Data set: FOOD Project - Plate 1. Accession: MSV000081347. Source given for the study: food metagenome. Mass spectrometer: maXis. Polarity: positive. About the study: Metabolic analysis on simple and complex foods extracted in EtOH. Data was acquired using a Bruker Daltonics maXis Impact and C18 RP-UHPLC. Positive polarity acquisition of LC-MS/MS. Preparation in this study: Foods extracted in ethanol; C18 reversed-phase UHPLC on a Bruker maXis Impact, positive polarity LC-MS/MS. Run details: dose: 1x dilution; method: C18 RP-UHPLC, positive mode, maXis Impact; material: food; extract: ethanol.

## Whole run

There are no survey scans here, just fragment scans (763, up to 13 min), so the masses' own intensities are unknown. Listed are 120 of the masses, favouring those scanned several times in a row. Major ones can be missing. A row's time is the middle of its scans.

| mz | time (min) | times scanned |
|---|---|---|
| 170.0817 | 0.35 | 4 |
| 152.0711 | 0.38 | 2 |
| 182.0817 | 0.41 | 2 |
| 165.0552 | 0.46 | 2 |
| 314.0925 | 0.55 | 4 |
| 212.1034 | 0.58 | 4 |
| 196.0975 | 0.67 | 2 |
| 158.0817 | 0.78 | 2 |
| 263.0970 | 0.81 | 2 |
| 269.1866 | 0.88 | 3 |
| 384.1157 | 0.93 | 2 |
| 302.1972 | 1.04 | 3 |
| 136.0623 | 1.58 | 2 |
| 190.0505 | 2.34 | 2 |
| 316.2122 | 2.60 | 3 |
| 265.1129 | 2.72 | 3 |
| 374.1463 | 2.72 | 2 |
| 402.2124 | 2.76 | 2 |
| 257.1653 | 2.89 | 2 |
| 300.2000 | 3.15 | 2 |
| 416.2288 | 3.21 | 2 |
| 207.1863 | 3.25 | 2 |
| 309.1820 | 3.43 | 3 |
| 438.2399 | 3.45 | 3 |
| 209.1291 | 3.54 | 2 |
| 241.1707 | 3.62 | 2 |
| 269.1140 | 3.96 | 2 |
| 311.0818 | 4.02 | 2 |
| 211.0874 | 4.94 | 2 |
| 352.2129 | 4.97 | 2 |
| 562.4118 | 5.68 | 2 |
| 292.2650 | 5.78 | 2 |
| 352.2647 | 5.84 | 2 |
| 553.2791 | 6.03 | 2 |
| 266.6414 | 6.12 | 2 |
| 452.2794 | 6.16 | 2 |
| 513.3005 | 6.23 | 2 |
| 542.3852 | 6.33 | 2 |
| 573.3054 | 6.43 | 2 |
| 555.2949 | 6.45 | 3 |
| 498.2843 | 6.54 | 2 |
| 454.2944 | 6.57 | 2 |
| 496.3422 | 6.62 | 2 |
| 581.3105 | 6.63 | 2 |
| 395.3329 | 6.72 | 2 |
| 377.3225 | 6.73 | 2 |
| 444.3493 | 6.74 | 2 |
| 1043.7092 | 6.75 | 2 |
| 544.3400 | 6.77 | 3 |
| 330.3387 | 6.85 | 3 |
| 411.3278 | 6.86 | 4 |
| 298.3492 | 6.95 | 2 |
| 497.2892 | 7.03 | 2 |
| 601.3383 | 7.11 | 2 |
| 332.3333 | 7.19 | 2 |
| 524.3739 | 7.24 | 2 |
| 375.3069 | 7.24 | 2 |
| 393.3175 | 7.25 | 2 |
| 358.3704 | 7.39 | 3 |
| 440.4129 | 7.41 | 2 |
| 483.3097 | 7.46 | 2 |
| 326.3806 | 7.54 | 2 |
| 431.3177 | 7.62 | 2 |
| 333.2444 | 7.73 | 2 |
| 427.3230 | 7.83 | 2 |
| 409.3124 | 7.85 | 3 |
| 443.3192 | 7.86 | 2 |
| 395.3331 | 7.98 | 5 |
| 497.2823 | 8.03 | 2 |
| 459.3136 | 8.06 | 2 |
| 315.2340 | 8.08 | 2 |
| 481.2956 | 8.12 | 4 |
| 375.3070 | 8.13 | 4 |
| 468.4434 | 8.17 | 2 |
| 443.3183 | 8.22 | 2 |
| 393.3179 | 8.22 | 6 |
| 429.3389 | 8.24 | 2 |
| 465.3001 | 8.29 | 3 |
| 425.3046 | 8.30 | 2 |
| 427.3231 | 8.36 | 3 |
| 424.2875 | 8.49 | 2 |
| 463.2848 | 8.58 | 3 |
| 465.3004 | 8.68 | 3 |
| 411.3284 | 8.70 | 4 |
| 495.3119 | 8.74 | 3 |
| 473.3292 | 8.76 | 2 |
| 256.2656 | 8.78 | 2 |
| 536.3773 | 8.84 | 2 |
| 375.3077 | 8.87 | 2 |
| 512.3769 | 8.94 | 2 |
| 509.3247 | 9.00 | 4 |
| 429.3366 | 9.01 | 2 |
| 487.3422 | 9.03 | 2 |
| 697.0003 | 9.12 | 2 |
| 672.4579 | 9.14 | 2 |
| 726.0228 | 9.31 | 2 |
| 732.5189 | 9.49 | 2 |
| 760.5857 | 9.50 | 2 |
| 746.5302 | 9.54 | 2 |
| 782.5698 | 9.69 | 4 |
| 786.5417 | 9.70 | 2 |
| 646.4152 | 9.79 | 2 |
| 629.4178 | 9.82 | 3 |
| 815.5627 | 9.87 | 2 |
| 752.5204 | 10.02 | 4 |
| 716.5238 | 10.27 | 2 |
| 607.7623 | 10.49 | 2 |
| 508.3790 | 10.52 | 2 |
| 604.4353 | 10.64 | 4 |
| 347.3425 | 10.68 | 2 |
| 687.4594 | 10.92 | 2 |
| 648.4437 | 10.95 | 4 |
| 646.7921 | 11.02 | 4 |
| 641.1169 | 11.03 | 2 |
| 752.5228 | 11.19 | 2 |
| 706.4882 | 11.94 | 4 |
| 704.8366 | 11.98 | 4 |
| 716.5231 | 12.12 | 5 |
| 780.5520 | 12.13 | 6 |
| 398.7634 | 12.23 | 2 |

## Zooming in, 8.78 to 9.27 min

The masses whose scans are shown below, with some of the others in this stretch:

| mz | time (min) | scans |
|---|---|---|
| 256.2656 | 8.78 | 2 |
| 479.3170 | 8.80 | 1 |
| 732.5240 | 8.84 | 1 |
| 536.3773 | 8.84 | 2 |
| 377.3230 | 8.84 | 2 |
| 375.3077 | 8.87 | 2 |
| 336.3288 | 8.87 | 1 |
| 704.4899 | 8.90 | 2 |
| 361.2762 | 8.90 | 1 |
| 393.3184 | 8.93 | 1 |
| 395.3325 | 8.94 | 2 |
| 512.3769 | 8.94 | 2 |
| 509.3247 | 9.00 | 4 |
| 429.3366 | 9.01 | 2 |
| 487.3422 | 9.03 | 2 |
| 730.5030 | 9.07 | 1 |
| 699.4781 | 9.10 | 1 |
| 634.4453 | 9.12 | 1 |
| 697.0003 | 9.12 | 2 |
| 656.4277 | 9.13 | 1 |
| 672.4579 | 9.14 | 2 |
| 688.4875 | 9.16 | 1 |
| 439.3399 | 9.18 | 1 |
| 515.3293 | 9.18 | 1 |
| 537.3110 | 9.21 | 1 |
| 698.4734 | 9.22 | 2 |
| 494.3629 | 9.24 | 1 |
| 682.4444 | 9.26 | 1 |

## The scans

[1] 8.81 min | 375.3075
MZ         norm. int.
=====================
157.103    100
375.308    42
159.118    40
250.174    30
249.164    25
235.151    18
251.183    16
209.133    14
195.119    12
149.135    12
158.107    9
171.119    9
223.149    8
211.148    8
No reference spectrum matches. Formula: undetermined. Fragments with one fitting formula: 159.118 C12H15+.

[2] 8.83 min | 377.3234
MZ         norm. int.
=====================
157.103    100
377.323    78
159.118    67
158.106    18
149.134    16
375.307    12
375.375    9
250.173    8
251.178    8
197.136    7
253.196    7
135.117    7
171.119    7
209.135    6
Tentative composition C28H41+. Another ion of the same compound would help confirm this.

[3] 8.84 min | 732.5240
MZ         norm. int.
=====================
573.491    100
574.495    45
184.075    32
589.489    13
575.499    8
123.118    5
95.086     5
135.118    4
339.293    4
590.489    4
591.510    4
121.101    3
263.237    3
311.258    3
C39H75NO9P+; most likely C39H74NO9P as [M+H]+. No structure assigned.
Peak formulas, by exact mass:
95.086 = C7H11+
123.118 = C9H15+
135.118 = C10H15+
573.491 = C37H65O4+

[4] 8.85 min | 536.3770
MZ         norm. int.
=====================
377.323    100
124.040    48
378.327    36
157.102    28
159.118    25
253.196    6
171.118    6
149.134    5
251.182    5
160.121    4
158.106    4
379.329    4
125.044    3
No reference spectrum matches. Formula: undetermined. Fragments with one fitting formula: 171.118 C13H15+, 157.102 C12H13+, 124.040 C6H6NO2+.

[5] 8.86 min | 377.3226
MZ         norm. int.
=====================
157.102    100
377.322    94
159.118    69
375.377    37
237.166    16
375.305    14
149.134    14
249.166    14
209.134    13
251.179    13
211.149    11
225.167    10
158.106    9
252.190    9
Tentative composition C28H41+. Another ion of the same compound would help confirm this.
Peak formulas, by exact mass:
157.102 = C12H13+
209.134 = C16H17+
211.149 = C16H19+
249.166 = C19H21+
251.179 = C19H23+
377.322 = precursor

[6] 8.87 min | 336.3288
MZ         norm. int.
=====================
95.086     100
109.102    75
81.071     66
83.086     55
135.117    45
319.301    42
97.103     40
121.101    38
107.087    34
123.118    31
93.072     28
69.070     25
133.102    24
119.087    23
C22H42NO+; most likely C22H41NO as [M+H]+. No structure assigned.
Peak formulas, by exact mass:
69.070 = C5H9+
81.071 = C6H9+
83.086 = C6H11+
95.086 = C7H11+
107.087 = C8H11+
109.102 = C8H13+
119.087 = C9H11+
121.101 = C9H13+
133.102 = C10H13+
135.117 = C10H15+
319.301 = C22H39O+ (loss of NH3)

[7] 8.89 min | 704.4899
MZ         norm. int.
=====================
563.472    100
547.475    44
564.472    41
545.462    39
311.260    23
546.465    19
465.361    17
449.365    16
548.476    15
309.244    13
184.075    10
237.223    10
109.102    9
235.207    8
Tentative composition C37H71NO9P+.
Peak formulas, by exact mass:
109.102 = C8H13+
184.075 = C5H15NO4P+
235.207 = C16H27O+
237.223 = C16H29O+
309.244 = C19H33O3+
311.260 = C19H35O3+
449.365 = C28H49O4+
547.475 = C35H63O4+
563.472 = C35H63O5+

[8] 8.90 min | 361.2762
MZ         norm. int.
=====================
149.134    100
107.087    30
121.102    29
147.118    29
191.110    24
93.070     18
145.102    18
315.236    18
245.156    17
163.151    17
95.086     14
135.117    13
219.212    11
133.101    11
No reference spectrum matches. Formula: undetermined. Fragments with one fitting formula: 147.118 C11H15+, 145.102 C11H13+, 135.117 C10H15+, 121.102 C9H13+, 95.086 C7H11+, 93.070 C7H9+.

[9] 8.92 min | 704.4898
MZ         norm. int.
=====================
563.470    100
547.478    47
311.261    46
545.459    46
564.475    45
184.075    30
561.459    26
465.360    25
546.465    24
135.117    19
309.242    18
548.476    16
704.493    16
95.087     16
Tentative composition C37H71NO9P+.
Peak formulas, by exact mass:
95.087 = C7H11+
135.117 = C10H15+
184.075 = C5H15NO4P+
309.242 = C19H33O3+
311.261 = C22H33N+•
465.360 = C28H49O5+
545.459 = C35H61O4+
546.465 = C31H65NO4P+
563.470 = C35H63O5+
704.493 = precursor

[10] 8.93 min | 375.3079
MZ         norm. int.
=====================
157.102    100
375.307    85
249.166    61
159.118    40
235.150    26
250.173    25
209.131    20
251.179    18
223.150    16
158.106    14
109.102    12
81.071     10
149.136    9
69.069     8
Tentative composition C28H39+. Another ion of the same compound would help confirm this.
Peak formulas, by exact mass:
81.071 = C6H9+
109.102 = C8H13+
157.102 = C12H13+
223.150 = C17H19+
251.179 = C19H23+
375.307 = precursor

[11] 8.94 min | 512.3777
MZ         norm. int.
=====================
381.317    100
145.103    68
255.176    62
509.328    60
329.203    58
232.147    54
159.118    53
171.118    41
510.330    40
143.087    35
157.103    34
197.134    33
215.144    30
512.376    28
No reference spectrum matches. Formula: undetermined.

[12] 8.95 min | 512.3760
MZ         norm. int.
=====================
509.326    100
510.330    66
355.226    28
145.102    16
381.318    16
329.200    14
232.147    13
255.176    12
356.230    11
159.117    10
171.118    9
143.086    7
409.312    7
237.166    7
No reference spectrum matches. Formula: undetermined. Fragments with one fitting formula: 159.117 C12H15+, 145.102 C11H13+, 143.086 C11H11+.

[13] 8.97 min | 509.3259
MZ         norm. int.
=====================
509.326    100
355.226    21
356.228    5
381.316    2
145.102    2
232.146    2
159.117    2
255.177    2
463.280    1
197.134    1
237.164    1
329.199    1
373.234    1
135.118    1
Tentative composition C30H46NaO5+.
Peak formulas, by exact mass:
135.118 = C10H15+
145.102 = C11H13+
159.117 = C12H15+
237.164 = C18H21+
381.316 = C27H41O+
509.326 = precursor

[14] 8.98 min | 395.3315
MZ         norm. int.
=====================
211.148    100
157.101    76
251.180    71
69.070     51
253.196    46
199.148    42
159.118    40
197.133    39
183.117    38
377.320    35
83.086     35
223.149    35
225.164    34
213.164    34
The ion is C28H43O+.
Possible structures (probability):
Cerevisterol, CC(C)C(C)C=CC(C)C1CCC2C3=CC(O)C4(O)CC(O)CCC4(C)C3CCC21C as [M+H-2H2O]+ (0.16)
ergosta-5,7,22,24(28)-tetraen-3beta-ol, C=C(C=CC(C)C1CCC2C3=CC=C4CC(O)CCC4(C)C3CCC21C)C(C)C as [M+H]+ (0.14)
2beta,3beta,12alpha-trihydroxyergosta-7,22-diene, CC(C)C(C)C=CC(C)C1CCC2C3=CCC4CC(O)C(O)CC4(C)C3CC(O)C21C as [M+H-2H2O]+ (0.06)
none of these (0.64)
Peak formulas, by exact mass:
69.070 = C5H9+
83.086 = C6H11+
157.101 = C12H13+
159.118 = C12H15+
183.117 = C14H15+
197.133 = C15H17+
199.148 = C15H19+
211.148 = C16H19+
213.164 = C16H21+
223.149 = C17H19+
225.164 = C17H21+
251.180 = C19H23+
253.196 = C19H25+
377.320 = C28H41+ (loss of H2O)

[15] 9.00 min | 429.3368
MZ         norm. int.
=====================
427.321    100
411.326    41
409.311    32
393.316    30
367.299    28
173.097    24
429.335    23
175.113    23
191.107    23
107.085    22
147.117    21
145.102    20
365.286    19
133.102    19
The ion is C28H45O3+.
Peak formulas, by exact mass:
107.085 = C8H11+
133.102 = C10H13+
145.102 = C11H13+
147.117 = C11H15+
173.097 = C12H13O+
191.107 = C12H15O2+
365.286 = C26H37O+
367.299 = C26H39O+ (loss of C2H6O2)
393.316 = C28H41O+ (loss of 2 H2O)
411.326 = C28H43O2+ (loss of H2O)
429.335 = precursor

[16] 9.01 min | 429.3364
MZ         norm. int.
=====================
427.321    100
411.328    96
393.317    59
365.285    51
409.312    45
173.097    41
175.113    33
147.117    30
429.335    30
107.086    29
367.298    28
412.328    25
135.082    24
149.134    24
The ion is C28H45O3+.
Peak formulas, by exact mass:
107.086 = C8H11+
135.082 = C9H11O+
147.117 = C11H15+
149.134 = C11H17+
173.097 = C12H13O+
175.113 = C12H15O+
365.285 = C26H37O+
393.317 = C28H41O+ (loss of 2 H2O)
411.328 = C28H43O2+ (loss of H2O)
429.335 = precursor

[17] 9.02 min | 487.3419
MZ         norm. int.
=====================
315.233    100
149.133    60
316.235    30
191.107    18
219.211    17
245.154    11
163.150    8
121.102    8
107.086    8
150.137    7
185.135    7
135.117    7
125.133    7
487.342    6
Tentative composition C30H47O5+.
Peak formulas, by exact mass:
107.086 = C8H11+
121.102 = C9H13+
125.133 = C9H17+
135.117 = C10H15+
149.133 = C11H17+
191.107 = C12H15O2+
219.211 = C16H27+
245.154 = C16H21O2+
315.233 = C21H31O2+
487.342 = precursor

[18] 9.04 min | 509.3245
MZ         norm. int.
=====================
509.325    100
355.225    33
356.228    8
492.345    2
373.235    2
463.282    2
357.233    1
C30H46NaO5+; most likely C30H46O5 as [M+Na]+. No structure assigned.
Peak formulas, by exact mass:
355.225 = C21H32NaO3+
373.235 = C21H34NaO4+
463.282 = C28H40NaO4+ (loss of C2H6O)
509.325 = precursor

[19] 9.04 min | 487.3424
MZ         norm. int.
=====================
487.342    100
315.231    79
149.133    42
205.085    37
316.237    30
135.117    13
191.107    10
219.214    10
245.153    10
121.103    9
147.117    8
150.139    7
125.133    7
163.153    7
Comes out with scan 18, and together they fit one molecule, C30H46O5, as [M+Na]+ there and [M+H]+ here. The ion is then C30H47O5+.
Peak formulas, by exact mass:
125.133 = C9H17+
135.117 = C10H15+
147.117 = C11H15+
149.133 = C11H17+
191.107 = C12H15O2+
315.231 = C21H31O2+
487.342 = precursor

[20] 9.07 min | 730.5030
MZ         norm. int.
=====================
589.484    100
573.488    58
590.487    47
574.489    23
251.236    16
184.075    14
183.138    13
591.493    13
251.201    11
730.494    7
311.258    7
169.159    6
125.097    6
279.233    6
The ion is C39H73NO9P+.
Peak formulas, by exact mass:
125.097 = C8H13O+
169.159 = C11H21O+
183.138 = C11H19O2+
184.075 = C5H15NO4P+
251.201 = C16H27O2+
251.236 = C17H31O+
279.233 = C18H31O2+
311.258 = C19H35O3+
573.488 = C37H65O4+
589.484 = C37H65O5+

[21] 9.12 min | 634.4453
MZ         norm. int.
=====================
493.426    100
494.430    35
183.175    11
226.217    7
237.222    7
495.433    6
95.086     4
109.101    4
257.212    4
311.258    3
phosphatidylethanolamine; PE 28:1; C33H64NO8P; [M+H]+.
Peak formulas, by exact mass:
95.086 = C7H11+
183.175 = C12H23O+
226.217 = C14H28NO+
237.222 = C16H29O+
493.426 = C31H57O4+

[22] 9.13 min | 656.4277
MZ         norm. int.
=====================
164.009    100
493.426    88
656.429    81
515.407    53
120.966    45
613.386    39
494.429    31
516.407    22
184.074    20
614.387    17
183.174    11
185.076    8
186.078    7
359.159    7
Comes out with scan 21, and the two masses fit one molecule, C33H64NO8P, as [M+H]+ there and [M+Na]+ here. So this ion is probably C33H64NNaO8P+.
Peak formulas, by exact mass:
164.009 = C2H8NNaO4P+
183.174 = C12H23O+
515.407 = C31H56NaO4+
516.407 = C32H54NO4+
613.386 = C31H59NaO8P+ (loss of C2H5N)
656.429 = precursor

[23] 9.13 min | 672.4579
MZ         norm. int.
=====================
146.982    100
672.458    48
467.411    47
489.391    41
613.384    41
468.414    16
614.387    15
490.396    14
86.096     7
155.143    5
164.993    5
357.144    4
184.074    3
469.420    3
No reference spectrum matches. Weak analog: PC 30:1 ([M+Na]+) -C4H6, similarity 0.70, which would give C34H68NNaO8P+. Formula: undetermined. Neutral losses: C3H9N to 613.384. Fragments with one fitting formula: 86.096 C5H12N+.

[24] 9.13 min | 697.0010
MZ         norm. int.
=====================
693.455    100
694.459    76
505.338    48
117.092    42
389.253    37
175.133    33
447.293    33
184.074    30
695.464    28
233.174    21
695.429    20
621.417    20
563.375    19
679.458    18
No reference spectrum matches. Formula: undetermined.

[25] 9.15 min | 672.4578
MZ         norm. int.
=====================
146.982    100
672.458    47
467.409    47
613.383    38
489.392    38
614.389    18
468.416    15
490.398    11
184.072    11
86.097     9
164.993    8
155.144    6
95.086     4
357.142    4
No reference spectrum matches. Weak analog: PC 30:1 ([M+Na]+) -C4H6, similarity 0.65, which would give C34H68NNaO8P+. Formula: undetermined. Neutral losses: C3H9N to 613.383. Fragments with one fitting formula: 155.144 C10H19O+, 86.097 C5H12N+.

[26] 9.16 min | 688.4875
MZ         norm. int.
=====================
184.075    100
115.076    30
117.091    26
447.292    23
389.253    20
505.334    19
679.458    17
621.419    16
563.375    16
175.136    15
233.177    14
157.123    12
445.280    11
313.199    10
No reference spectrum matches. Formula: undetermined. Fragments with one fitting formula: 157.123 C9H17O2+, 115.076 C6H11O2+.

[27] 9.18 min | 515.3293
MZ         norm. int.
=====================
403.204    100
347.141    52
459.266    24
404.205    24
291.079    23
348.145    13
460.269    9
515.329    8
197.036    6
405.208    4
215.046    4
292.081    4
C31H48O4P+; most likely C31H47O4P as [M+H]+. No structure assigned.
Possible structures for C31H47O4P [M+H]+ (probability):
CC(=O)CP(=O)(Oc1ccc(C(C)(C)C)cc1C(C)(C)C)Oc1ccc(C(C)(C)C)cc1C(C)(C)C (in silico) (0.06)
CC(C)(C)c1cc2c(c(C(C)(C)C)c1)OP(=O)(O)Oc1c(cc(C(C)(C)C)cc1C(C)(C)C)CCC2 (0.06)
none of these (0.88)
Peak formulas, by exact mass:
197.036 = C9H10O3P+
291.079 = C15H16O4P+
347.141 = C19H24O4P+
403.204 = C23H32O4P+
459.266 = C27H40O4P+ (loss of C4H8)
515.329 = precursor

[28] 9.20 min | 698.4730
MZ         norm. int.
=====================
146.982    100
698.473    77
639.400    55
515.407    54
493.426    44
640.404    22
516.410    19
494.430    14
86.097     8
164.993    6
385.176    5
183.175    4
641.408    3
C36H70NNaO8P+; most likely C36H70NO8P as [M+Na]+. No structure assigned.
Peak formulas, by exact mass:
86.097 = C5H12N+
146.982 = C2H5NaO4P+
164.993 = C2H7NaO5P+
183.175 = C12H23O+
385.176 = C17H31NaO6P+
515.407 = C31H56NaO4+
639.400 = C33H61NaO8P+ (loss of C3H9N)
698.473 = precursor

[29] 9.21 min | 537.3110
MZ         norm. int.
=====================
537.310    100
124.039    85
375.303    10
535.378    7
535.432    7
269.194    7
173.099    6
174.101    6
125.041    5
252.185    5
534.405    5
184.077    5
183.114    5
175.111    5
Elutes with scan 27, and together they fit one molecule, C31H47O4P, as [M+H]+ there and [M+Na]+ here. That would make the ion C31H47NaO4P+.

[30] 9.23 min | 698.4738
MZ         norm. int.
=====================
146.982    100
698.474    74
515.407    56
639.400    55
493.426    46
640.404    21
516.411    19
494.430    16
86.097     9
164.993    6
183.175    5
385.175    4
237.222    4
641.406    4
C36H70NNaO8P+; most likely C36H70NO8P as [M+Na]+. No structure assigned. Likely class: Glycerophospholipids.
Peak formulas, by exact mass:
86.097 = C5H12N+
146.982 = C2H5NaO4P+
164.993 = C2H7NaO5P+
183.175 = C12H23O+
385.175 = C17H31NaO6P+
515.407 = C31H56NaO4+
639.400 = C33H61NaO8P+ (loss of C3H9N)
698.474 = precursor

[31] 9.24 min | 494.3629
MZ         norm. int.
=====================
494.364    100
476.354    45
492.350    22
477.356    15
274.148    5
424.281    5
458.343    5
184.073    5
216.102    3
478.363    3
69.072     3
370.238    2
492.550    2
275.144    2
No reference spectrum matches. Formula: undetermined. Neutral losses: H2O to 476.354, 2 H2O to 458.343.

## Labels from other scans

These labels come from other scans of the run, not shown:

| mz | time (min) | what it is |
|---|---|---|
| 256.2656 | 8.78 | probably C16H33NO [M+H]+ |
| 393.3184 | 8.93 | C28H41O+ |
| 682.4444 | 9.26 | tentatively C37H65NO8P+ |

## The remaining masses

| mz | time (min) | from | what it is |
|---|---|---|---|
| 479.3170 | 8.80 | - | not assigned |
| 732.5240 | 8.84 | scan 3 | probably C39H74NO9P [M+H]+ |
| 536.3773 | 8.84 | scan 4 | not assigned |
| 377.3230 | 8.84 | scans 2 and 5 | tentatively C28H41+ |
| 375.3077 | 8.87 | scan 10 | tentatively C28H39+ |
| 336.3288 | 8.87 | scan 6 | probably C22H41NO [M+H]+ |
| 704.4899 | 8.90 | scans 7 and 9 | tentatively C37H71NO9P+ |
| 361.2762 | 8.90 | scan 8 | not assigned |
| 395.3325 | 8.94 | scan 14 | C28H43O+ |
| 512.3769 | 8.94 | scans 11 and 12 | not assigned |
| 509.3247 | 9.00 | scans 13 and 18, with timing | probably [M+Na]+ of the molecule that gives 487.3422 (C30H46O5) |
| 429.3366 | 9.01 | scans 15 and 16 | C28H45O3+ |
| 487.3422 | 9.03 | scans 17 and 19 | probably C30H46O5 [M+H]+ |
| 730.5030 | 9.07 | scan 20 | C39H73NO9P+ |
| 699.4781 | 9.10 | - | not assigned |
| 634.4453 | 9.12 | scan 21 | PE 28:1, C33H64NO8P [M+H]+ |
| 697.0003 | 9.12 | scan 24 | not assigned |
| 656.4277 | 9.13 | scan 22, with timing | probably [M+Na]+ of the molecule that gives 634.4453 (PE 28:1) |
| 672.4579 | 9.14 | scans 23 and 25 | not assigned |
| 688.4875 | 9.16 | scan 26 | not assigned |
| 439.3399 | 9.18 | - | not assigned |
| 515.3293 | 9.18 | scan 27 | probably C31H47O4P [M+H]+ |
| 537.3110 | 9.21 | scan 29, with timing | probably [M+Na]+ of the molecule that gives 515.3293 (C31H47O4P) |
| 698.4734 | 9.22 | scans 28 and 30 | probably C36H70NO8P [M+Na]+ |
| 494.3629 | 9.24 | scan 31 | not assigned |

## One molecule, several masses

- At 9.03 min, 2 masses probably come from one molecule, C30H46O5: 487.3422 [M+H]+ and 509.3247 [M+Na]+.
- At 9.12 min, 2 masses probably come from one molecule, PE 28:1 (C33H64NO8P): 634.4453 [M+H]+ and 656.4277 [M+Na]+.
- At 9.18 min, 2 masses probably come from one molecule, C31H47O4P: 515.3293 [M+H]+ and 537.3110 [M+Na]+.